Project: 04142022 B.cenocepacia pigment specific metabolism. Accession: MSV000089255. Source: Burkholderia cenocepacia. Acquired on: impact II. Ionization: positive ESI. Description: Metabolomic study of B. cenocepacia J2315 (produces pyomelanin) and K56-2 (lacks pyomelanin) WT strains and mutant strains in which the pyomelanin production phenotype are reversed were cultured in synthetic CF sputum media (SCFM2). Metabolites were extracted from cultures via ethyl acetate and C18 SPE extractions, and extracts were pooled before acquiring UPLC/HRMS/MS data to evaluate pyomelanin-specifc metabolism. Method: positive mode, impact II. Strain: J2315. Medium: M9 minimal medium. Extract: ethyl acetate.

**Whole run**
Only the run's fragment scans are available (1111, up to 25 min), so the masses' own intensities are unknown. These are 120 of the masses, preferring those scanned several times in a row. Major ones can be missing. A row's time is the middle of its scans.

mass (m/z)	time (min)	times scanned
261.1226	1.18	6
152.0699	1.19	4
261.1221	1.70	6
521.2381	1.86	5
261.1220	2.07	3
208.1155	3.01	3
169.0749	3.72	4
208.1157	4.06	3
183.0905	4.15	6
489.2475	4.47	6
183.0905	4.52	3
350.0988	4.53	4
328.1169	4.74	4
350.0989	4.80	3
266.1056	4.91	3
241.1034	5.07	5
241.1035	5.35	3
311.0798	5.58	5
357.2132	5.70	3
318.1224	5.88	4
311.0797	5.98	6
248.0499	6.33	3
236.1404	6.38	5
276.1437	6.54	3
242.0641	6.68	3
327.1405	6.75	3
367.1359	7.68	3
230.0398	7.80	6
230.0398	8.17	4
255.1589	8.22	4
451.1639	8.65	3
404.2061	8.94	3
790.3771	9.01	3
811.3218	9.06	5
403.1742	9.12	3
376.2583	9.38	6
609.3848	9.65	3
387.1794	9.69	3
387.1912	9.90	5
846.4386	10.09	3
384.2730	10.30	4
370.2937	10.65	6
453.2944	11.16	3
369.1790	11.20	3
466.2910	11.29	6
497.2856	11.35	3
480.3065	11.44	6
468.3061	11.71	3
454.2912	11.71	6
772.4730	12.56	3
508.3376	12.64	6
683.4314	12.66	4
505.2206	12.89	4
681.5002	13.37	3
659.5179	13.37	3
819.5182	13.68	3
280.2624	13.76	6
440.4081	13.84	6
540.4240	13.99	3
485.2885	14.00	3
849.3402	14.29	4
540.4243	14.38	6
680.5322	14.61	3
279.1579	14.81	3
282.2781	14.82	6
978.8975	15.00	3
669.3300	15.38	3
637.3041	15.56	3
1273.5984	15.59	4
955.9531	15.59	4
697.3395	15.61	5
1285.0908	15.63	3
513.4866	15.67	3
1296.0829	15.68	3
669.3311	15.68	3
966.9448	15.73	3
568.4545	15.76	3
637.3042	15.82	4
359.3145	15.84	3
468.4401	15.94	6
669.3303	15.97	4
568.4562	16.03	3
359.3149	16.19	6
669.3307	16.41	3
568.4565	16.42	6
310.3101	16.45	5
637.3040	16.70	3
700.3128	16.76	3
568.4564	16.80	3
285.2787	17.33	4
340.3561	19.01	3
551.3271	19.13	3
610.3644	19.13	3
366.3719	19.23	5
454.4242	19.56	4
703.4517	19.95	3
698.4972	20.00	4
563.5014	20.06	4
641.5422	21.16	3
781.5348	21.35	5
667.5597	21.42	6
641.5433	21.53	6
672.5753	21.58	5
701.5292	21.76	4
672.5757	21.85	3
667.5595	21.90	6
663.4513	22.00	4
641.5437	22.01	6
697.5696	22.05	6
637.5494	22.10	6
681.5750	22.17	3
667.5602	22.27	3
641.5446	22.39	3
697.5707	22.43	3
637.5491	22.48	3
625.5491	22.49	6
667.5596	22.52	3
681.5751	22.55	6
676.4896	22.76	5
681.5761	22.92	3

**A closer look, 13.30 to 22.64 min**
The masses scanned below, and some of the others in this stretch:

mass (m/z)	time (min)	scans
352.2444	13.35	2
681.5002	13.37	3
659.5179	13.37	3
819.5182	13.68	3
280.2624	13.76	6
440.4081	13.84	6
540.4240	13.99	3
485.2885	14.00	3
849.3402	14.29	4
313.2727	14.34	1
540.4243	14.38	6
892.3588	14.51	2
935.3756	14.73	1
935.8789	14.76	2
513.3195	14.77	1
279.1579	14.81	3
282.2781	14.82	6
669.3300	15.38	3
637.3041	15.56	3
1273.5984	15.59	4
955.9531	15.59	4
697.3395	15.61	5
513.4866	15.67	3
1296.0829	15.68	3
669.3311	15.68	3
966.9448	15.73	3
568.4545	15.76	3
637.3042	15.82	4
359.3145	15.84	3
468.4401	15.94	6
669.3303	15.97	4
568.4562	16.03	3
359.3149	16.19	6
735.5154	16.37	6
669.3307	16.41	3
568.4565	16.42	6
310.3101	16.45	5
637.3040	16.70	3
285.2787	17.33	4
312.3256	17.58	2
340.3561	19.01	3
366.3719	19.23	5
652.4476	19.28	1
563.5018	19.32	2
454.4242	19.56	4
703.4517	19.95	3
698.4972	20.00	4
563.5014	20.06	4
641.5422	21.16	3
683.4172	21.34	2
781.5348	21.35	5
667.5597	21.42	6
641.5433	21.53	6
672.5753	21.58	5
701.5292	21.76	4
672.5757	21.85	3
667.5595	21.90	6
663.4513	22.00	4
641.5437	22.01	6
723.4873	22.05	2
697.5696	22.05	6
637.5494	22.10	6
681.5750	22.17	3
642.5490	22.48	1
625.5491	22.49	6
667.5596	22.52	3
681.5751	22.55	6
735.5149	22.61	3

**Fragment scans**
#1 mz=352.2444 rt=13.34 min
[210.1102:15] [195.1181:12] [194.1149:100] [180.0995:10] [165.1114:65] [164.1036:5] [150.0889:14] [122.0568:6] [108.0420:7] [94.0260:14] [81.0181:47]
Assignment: C18H35NNaO4+; most likely C18H35NO4 as [M+Na]+. No structure assigned. Estimated probability 0.76.
Fragment ions: 210.1102: C9H17NNaO3+ | 194.1149: C9H17NNaO2+ | 180.0995: C8H15NNaO2+ | 165.1114: C7H17O4+ | 164.1036: C8H15NNaO+ | 150.0889: C7H13NNaO+ | 122.0568: C5H9NNaO+ | 108.0420: C4H7NNaO+ | 94.0260: C3H5NNaO+
Candidates for C18H35NO4 [M+Na]+, with the chance of each: 0.19 CCCCCCCCC1OOC(CCCCCCCC(N)=O)O1 (in silico) | 0.81 other

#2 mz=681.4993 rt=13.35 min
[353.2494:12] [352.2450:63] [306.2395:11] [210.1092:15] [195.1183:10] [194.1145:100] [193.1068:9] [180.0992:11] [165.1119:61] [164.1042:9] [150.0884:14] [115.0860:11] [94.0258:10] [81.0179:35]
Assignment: Comes out with scan 1, and the two masses fit one molecule, C18H35NO4, as [M+Na]+ there and [2M+Na]+ here. The ion is then C36H70N2NaO8+.
Fragment ions: 352.2450: C18H35NNaO4+ | 306.2395: C17H33NNaO2+ | 210.1092: C9H17NNaO3+ | 194.1145: C9H17NNaO2+ | 193.1068: C8H17O5+ | 180.0992: C8H15NNaO2+ | 165.1119: C7H17O4+ | 164.1042: C8H15NNaO+ | 150.0884: C7H13NNaO+ | 115.0860: C5H11N2O+ | 94.0258: C3H5NNaO+

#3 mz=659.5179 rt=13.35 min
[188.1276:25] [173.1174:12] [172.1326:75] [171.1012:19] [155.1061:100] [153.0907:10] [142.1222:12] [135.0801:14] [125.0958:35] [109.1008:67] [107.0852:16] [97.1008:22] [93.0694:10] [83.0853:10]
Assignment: Best ion formula, uncertain: C36H71N2O8+. Another ion of the same compound would help confirm this. Estimated probability 0.65.
Fragment ions: 188.1276: C9H18NO3+ | 173.1174: C9H17O3+ | 172.1326: C9H18NO2+ | 171.1012: C9H15O3+ | 155.1061: C9H15O2+ | 153.0907: C9H13O2+ | 142.1222: C8H16NO+ | 135.0801: C9H11O+ | 125.0958: C8H13O+ | 109.1008: C8H13+ | 107.0852: C8H11+ | 97.1008: C7H13+ | 93.0694: C7H9+ | 83.0853: C6H11+

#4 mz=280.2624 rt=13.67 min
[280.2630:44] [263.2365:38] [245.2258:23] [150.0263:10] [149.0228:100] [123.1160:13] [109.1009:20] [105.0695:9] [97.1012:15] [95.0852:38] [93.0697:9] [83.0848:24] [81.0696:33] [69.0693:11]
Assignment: The ion is C18H34NO+. Estimated probability 0.97.
Fragment ions: 280.2630: C18H34NO+ precursor | 263.2365: C18H31O+ loss of NH3 | 245.2258: C18H29+ loss of H2O + NH3 | 123.1160: C9H15+ | 109.1009: C8H13+ | 105.0695: C8H9+ | 97.1012: C7H13+ | 95.0852: C7H11+ | 93.0697: C7H9+ | 83.0848: C6H11+ | 81.0696: C6H9+ | 69.0693: C5H9+

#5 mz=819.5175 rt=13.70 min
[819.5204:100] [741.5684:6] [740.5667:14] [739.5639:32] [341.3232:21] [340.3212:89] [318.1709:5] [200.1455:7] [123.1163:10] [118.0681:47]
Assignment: Mass differences fit SO3 to 739.5639. Fragments with one fitting formula: 123.1163 C9H15+.

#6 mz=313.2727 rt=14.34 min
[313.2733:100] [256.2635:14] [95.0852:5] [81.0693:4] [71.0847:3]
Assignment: The ion is C19H37O3+. A better scan would help confirm this.

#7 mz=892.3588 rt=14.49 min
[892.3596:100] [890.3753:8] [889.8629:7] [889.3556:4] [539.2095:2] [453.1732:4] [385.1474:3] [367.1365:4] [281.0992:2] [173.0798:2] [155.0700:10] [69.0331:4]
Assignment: Fragments with one fitting formula: 155.0700 C8H11O3+, 69.0331 C4H5O+.

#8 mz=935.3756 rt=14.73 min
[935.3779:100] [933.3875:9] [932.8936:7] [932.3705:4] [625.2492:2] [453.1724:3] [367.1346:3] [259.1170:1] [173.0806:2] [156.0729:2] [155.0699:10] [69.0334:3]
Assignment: Fragments with one fitting formula: 155.0699 C8H11O3+, 69.0334 C4H5O+.

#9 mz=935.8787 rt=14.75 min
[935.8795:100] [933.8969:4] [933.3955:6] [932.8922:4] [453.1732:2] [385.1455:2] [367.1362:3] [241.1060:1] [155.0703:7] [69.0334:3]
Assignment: Fragments with one fitting formula: 155.0703 C8H11O3+, 69.0334 C4H5O+.

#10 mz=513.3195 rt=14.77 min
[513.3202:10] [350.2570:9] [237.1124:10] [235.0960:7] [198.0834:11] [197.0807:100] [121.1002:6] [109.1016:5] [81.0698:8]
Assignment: Fragments with one fitting formula: 121.1002 C9H13+, 109.1016 C8H13+, 81.0698 C6H9+.

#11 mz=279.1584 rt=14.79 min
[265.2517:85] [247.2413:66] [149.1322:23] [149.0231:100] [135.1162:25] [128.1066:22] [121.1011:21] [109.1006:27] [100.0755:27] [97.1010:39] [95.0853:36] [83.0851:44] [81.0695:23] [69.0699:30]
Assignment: Best ion formula, uncertain: C16H23O4+. Estimated probability 0.55.
Fragment ions: 149.1322: C11H17+ | 149.0231: C8H5O3+ | 135.1162: C10H15+ | 121.1011: C9H13+ | 109.1006: C8H13+ | 97.1010: C7H13+ | 95.0853: C7H11+ | 83.0851: C6H11+ | 81.0695: C6H9+ | 69.0699: C5H9+

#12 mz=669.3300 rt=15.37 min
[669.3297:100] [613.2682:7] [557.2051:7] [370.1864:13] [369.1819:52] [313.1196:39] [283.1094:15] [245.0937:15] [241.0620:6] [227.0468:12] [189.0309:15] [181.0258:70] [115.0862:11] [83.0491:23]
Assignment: Best ion formula, uncertain: C34H55O9P2+. Estimated probability 0.57.
Fragment ions: 669.3297: C34H55O9P2+ precursor | 613.2682: C30H47O9P2+ loss of C4H8 | 557.2051: C26H39O9P2+ | 369.1819: C19H30O5P+ | 313.1196: C15H22O5P+ | 283.1094: C14H20O4P+ | 245.0937: C11H18O4P+ | 241.0620: C11H14O4P+ | 227.0468: C10H12O4P+ | 189.0309: C7H10O4P+ | 181.0258: C5H10O5P+ | 83.0491: C5H7O+

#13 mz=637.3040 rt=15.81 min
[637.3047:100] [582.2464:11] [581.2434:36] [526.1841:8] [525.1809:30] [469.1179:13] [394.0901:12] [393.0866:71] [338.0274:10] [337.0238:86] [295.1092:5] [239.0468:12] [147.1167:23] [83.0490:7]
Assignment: Best ion formula, uncertain: C33H51O8P2+. Estimated probability 0.58.
Fragment ions: 637.3047: C33H51O8P2+ precursor | 581.2434: C29H43O8P2+ loss of C4H8 | 525.1809: C25H35O8P2+ | 469.1179: C21H27O8P2+ | 393.0866: C15H23O8P2+ | 295.1092: C15H20O4P+ | 239.0468: C11H12O4P+ | 147.1167: C11H15+ | 83.0490: C5H7O+
Candidates for C33H50O8P2 [M+H]+, with the chance of each: 0.47 CC(C)(C)c1ccc(OP2(=O)OCC3(CO2)COP(=O)(Oc2ccc(C(C)(C)C)cc2C(C)(C)C)OC3)c(C(C)(C)C)c1 | 0.53 other

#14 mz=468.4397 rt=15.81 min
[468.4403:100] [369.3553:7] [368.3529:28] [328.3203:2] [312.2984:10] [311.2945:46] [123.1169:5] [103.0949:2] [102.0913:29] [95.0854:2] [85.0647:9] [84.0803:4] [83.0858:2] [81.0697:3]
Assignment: [M+H]+ of C29H57NO3; a weak lead is CCCCCCCCCCCCCCCCCC(=O)OCCN1C(C)(C)CC(O)CC1(C)C or something close to it. Estimated probability 0.60.
Fragment ions: 468.4403: C29H58NO3+ precursor | 368.3529: C23H46NO2+ | 311.2945: C20H39O2+ | 123.1169: C9H15+ | 102.0913: C5H12NO+ | 95.0854: C7H11+ | 85.0647: C5H9O+ | 84.0803: C5H10N+ | 81.0697: C6H9+

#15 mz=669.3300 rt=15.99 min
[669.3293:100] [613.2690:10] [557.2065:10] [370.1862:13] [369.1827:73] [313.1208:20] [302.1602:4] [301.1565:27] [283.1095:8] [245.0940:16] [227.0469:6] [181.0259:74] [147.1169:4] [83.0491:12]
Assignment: Best ion formula, uncertain: C34H55O9P2+. Estimated probability 0.57.
Fragment ions: 669.3293: C34H55O9P2+ precursor | 613.2690: C30H47O9P2+ loss of C4H8 | 557.2065: C26H39O9P2+ | 369.1827: C19H30O5P+ | 313.1208: C22H17O2+ | 301.1565: C15H26O4P+ | 283.1095: C14H20O4P+ | 245.0940: C11H18O4P+ | 227.0469: C10H12O4P+ | 181.0259: C5H10O5P+ | 147.1169: C11H15+ | 83.0491: C5H7O+

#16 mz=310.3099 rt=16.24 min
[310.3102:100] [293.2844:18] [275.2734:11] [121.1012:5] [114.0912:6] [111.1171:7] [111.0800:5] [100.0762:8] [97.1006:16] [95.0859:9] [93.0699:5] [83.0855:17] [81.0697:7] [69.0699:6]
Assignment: C20H40NO+; most likely C20H39NO as [M+H]+. No structure assigned. Estimated probability 0.82.
Fragment ions: 310.3102: C20H40NO+ precursor | 293.2844: C20H37O+ loss of NH3 | 275.2734: C20H35+ loss of H2O + NH3 | 121.1012: C9H13+ | 114.0912: C6H12NO+ | 111.1171: C8H15+ | 111.0800: C7H11O+ | 100.0762: C5H10NO+ | 97.1006: C7H13+ | 95.0859: C7H11+ | 93.0699: C7H9+ | 83.0855: C6H11+ | 81.0697: C6H9+ | 69.0699: C5H9+

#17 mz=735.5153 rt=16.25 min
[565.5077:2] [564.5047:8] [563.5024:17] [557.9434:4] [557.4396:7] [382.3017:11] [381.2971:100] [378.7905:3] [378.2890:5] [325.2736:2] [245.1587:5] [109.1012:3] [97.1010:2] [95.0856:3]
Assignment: Best ion formula, uncertain: C39H76O10P+.

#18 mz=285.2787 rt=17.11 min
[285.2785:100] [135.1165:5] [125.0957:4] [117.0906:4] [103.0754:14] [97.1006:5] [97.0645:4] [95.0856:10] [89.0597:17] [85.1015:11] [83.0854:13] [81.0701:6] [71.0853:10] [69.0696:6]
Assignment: [M+H]+ of C18H36O2; a weak lead is stearic acid, CCCCCCCCCCCCCCCCCC(=O)O or something close to it. Estimated probability 0.55.
Fragment ions: 285.2785: C18H37O2+ precursor | 135.1165: C10H15+ | 125.0957: C8H13O+ | 117.0906: C6H13O2+ | 103.0754: C5H11O2+ | 97.1006: C7H13+ | 97.0645: C6H9O+ | 95.0856: C7H11+ | 85.1015: C6H13+ | 83.0854: C6H11+ | 81.0701: C6H9+ | 71.0853: C5H11+ | 69.0696: C5H9+

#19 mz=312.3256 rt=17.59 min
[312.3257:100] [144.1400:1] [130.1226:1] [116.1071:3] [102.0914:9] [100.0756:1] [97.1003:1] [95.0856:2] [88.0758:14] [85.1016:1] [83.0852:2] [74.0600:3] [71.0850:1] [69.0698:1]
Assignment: [M+H]+ of C20H41NO; a weak lead is Icosanamide, CCCCCCCCCCCCCCCCCCCC(N)=O or something close to it. Estimated probability 0.52. Class: Fatty Acyls.
Fragment ions: 312.3257: C20H42NO+ precursor | 130.1226: C7H16NO+ | 116.1071: C6H14NO+ | 102.0914: C5H12NO+ | 100.0756: C5H10NO+ | 97.1003: C7H13+ | 95.0856: C7H11+ | 88.0758: C4H10NO+ | 85.1016: C6H13+ | 83.0852: C6H11+ | 74.0600: C3H8NO+ | 71.0850: C5H11+ | 69.0698: C5H9+
Candidates for C20H41NO [M+H]+, with the chance of each: 0.35 Icosanamide, CCCCCCCCCCCCCCCCCCCC(N)=O | 0.65 other

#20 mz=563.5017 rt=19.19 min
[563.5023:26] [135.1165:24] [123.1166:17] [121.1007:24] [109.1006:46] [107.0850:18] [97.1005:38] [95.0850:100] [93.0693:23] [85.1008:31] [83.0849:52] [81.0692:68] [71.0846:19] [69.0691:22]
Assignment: Best ion formula, uncertain: C36H67O4+. The call may need more than this one scan. Estimated probability 0.53.
Fragment ions: 563.5023: C36H67O4+ precursor | 135.1165: C10H15+ | 123.1166: C9H15+ | 121.1007: C9H13+ | 109.1006: C8H13+ | 107.0850: C8H11+ | 97.1005: C7H13+ | 95.0850: C7H11+ | 93.0693: C7H9+ | 85.1008: C6H13+ | 83.0849: C6H11+ | 81.0692: C6H9+ | 71.0846: C5H11+ | 69.0691: C5H9+

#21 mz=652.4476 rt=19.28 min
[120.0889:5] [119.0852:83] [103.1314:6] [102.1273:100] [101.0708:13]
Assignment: Fragments with one fitting formula: 119.0852 C9H11+, 102.1273 C6H16N+, 101.0708 C4H9N2O+.

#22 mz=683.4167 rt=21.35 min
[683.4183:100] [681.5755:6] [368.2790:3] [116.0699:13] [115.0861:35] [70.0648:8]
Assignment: Fragments with one fitting formula: 116.0699 C5H10NO2+, 115.0861 C5H11N2O+, 70.0648 C4H8N+. Commonly read as 70.0648 (proline immonium), though other structures fit.

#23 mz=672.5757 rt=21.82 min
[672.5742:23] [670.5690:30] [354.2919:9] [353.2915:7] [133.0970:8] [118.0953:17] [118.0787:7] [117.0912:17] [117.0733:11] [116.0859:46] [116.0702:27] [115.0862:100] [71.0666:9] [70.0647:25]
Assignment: Fragments with one fitting formula: 133.0970 C5H13N2O2+, 116.0702 C5H10NO2+, 115.0862 C5H11N2O+, 70.0647 C4H8N+. Commonly read as 70.0647 (proline immonium), though other structures fit.

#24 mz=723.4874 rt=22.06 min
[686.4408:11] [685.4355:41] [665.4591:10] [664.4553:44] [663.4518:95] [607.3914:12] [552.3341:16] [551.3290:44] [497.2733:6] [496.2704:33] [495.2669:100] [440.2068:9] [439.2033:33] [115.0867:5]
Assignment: Best ion formula, uncertain: C39H73NaO8P+. Another ion of the same compound would help confirm this. Some main peaks are unassigned, so the spectrum may be mixed.

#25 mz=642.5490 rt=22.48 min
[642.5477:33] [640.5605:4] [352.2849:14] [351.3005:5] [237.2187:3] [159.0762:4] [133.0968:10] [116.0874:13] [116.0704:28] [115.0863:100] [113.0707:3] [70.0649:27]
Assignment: Best ion formula, uncertain: C37H73N2O6+. What was isolated is the M+1 isotope of that ion. Estimated probability 0.51.

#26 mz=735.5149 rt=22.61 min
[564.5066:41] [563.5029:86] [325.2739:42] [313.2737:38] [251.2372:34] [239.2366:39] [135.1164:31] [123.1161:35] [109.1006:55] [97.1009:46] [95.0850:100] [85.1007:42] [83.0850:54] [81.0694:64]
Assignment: Best ion formula, uncertain: C39H76O10P+. Estimated probability 0.69.
Fragment ions: 563.5029: C36H67O4+ | 325.2739: C20H37O3+ | 313.2737: C19H37O3+ | 251.2372: C17H31O+ | 239.2366: C16H31O+ | 135.1164: C10H15+ | 123.1161: C9H15+ | 109.1006: C8H13+ | 97.1009: C7H13+ | 95.0850: C7H11+ | 85.1007: C6H13+ | 83.0850: C6H11+ | 81.0694: C6H9+

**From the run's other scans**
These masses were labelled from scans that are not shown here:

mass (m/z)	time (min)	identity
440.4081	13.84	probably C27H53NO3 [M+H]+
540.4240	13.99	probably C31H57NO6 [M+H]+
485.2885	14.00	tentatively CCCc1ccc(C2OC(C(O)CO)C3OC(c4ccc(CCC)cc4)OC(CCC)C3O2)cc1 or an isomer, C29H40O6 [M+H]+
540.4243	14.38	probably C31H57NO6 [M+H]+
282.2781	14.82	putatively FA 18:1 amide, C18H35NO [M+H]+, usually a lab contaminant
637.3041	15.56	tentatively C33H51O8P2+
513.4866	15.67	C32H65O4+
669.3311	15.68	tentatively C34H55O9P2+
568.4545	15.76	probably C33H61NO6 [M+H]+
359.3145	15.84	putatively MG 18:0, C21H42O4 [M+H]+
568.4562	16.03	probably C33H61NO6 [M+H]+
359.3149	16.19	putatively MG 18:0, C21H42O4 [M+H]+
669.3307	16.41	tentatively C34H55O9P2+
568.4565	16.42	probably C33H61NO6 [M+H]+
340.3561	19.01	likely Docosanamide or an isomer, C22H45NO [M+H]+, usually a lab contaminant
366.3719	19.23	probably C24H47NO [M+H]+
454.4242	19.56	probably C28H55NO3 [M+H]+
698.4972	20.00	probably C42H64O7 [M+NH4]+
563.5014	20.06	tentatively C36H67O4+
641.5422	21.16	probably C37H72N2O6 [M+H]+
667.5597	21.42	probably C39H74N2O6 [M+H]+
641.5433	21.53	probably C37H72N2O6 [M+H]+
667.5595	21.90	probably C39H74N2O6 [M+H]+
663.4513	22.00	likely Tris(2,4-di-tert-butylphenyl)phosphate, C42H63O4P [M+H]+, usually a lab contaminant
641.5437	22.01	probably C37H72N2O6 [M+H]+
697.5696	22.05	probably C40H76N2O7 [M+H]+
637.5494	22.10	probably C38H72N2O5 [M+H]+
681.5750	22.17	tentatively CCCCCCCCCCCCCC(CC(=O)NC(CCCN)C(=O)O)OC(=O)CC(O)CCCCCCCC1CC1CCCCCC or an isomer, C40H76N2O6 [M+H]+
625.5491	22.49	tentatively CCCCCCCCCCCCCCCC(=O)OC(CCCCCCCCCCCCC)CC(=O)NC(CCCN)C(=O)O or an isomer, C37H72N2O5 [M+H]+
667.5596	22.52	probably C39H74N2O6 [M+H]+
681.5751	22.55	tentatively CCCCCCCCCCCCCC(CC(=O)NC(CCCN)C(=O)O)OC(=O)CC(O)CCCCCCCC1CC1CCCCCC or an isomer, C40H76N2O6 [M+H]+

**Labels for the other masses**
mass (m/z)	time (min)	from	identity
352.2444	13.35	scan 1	probably C18H35NO4 [M+Na]+
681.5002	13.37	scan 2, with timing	probably [2M+Na]+ of the molecule that gives 352.2444 (C18H35NO4)
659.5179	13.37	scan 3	tentatively C36H71N2O8+
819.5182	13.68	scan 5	unassigned
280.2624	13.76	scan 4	C18H34NO+
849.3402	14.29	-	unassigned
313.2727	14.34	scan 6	probably C19H37O3+
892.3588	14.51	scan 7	unassigned
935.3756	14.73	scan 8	unassigned
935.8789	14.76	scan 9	unassigned
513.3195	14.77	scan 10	unassigned
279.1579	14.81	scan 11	tentatively C16H23O4+
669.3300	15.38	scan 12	tentatively C34H55O9P2+
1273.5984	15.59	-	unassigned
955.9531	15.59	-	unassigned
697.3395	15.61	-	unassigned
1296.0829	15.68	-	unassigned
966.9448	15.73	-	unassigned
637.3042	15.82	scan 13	tentatively C33H51O8P2+
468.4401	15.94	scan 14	tentatively CCCCCCCCCCCCCCCCCC(=O)OCCN1C(C)(C)CC(O)CC1(C)C or an isomer, C29H57NO3 [M+H]+, usually a lab contaminant
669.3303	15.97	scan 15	tentatively C34H55O9P2+
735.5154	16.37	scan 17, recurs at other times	tentatively C39H76O10P+ (perhaps background, or a peak's tail)
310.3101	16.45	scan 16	probably C20H39NO [M+H]+
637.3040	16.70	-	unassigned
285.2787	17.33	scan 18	tentatively stearic acid or an isomer, C18H36O2 [M+H]+
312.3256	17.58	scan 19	tentatively Icosanamide or an isomer, C20H41NO [M+H]+
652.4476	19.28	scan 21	unassigned
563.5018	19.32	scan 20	tentatively C36H67O4+
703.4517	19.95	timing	probably [M+Na]+ of the molecule that gives 698.4972 (C42H64O7)
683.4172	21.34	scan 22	unassigned
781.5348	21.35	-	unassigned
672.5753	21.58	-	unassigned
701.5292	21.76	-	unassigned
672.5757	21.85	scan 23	unassigned
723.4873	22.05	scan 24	tentatively C39H73NaO8P+ (the spectrum may be mixed)
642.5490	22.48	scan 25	perhaps an isotope peak of C37H73N2O6+
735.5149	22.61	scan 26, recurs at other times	tentatively C39H76O10P+ (perhaps background, or a peak's tail)

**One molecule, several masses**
- At 13.35 min, 2 masses probably come from one molecule, C18H35NO4: 352.2444 [M+Na]+ and 681.5002 [2M+Na]+.
- At 20.00 min, 2 masses probably come from one molecule, C42H64O7: 698.4972 [M+NH4]+ and 703.4517 [M+Na]+.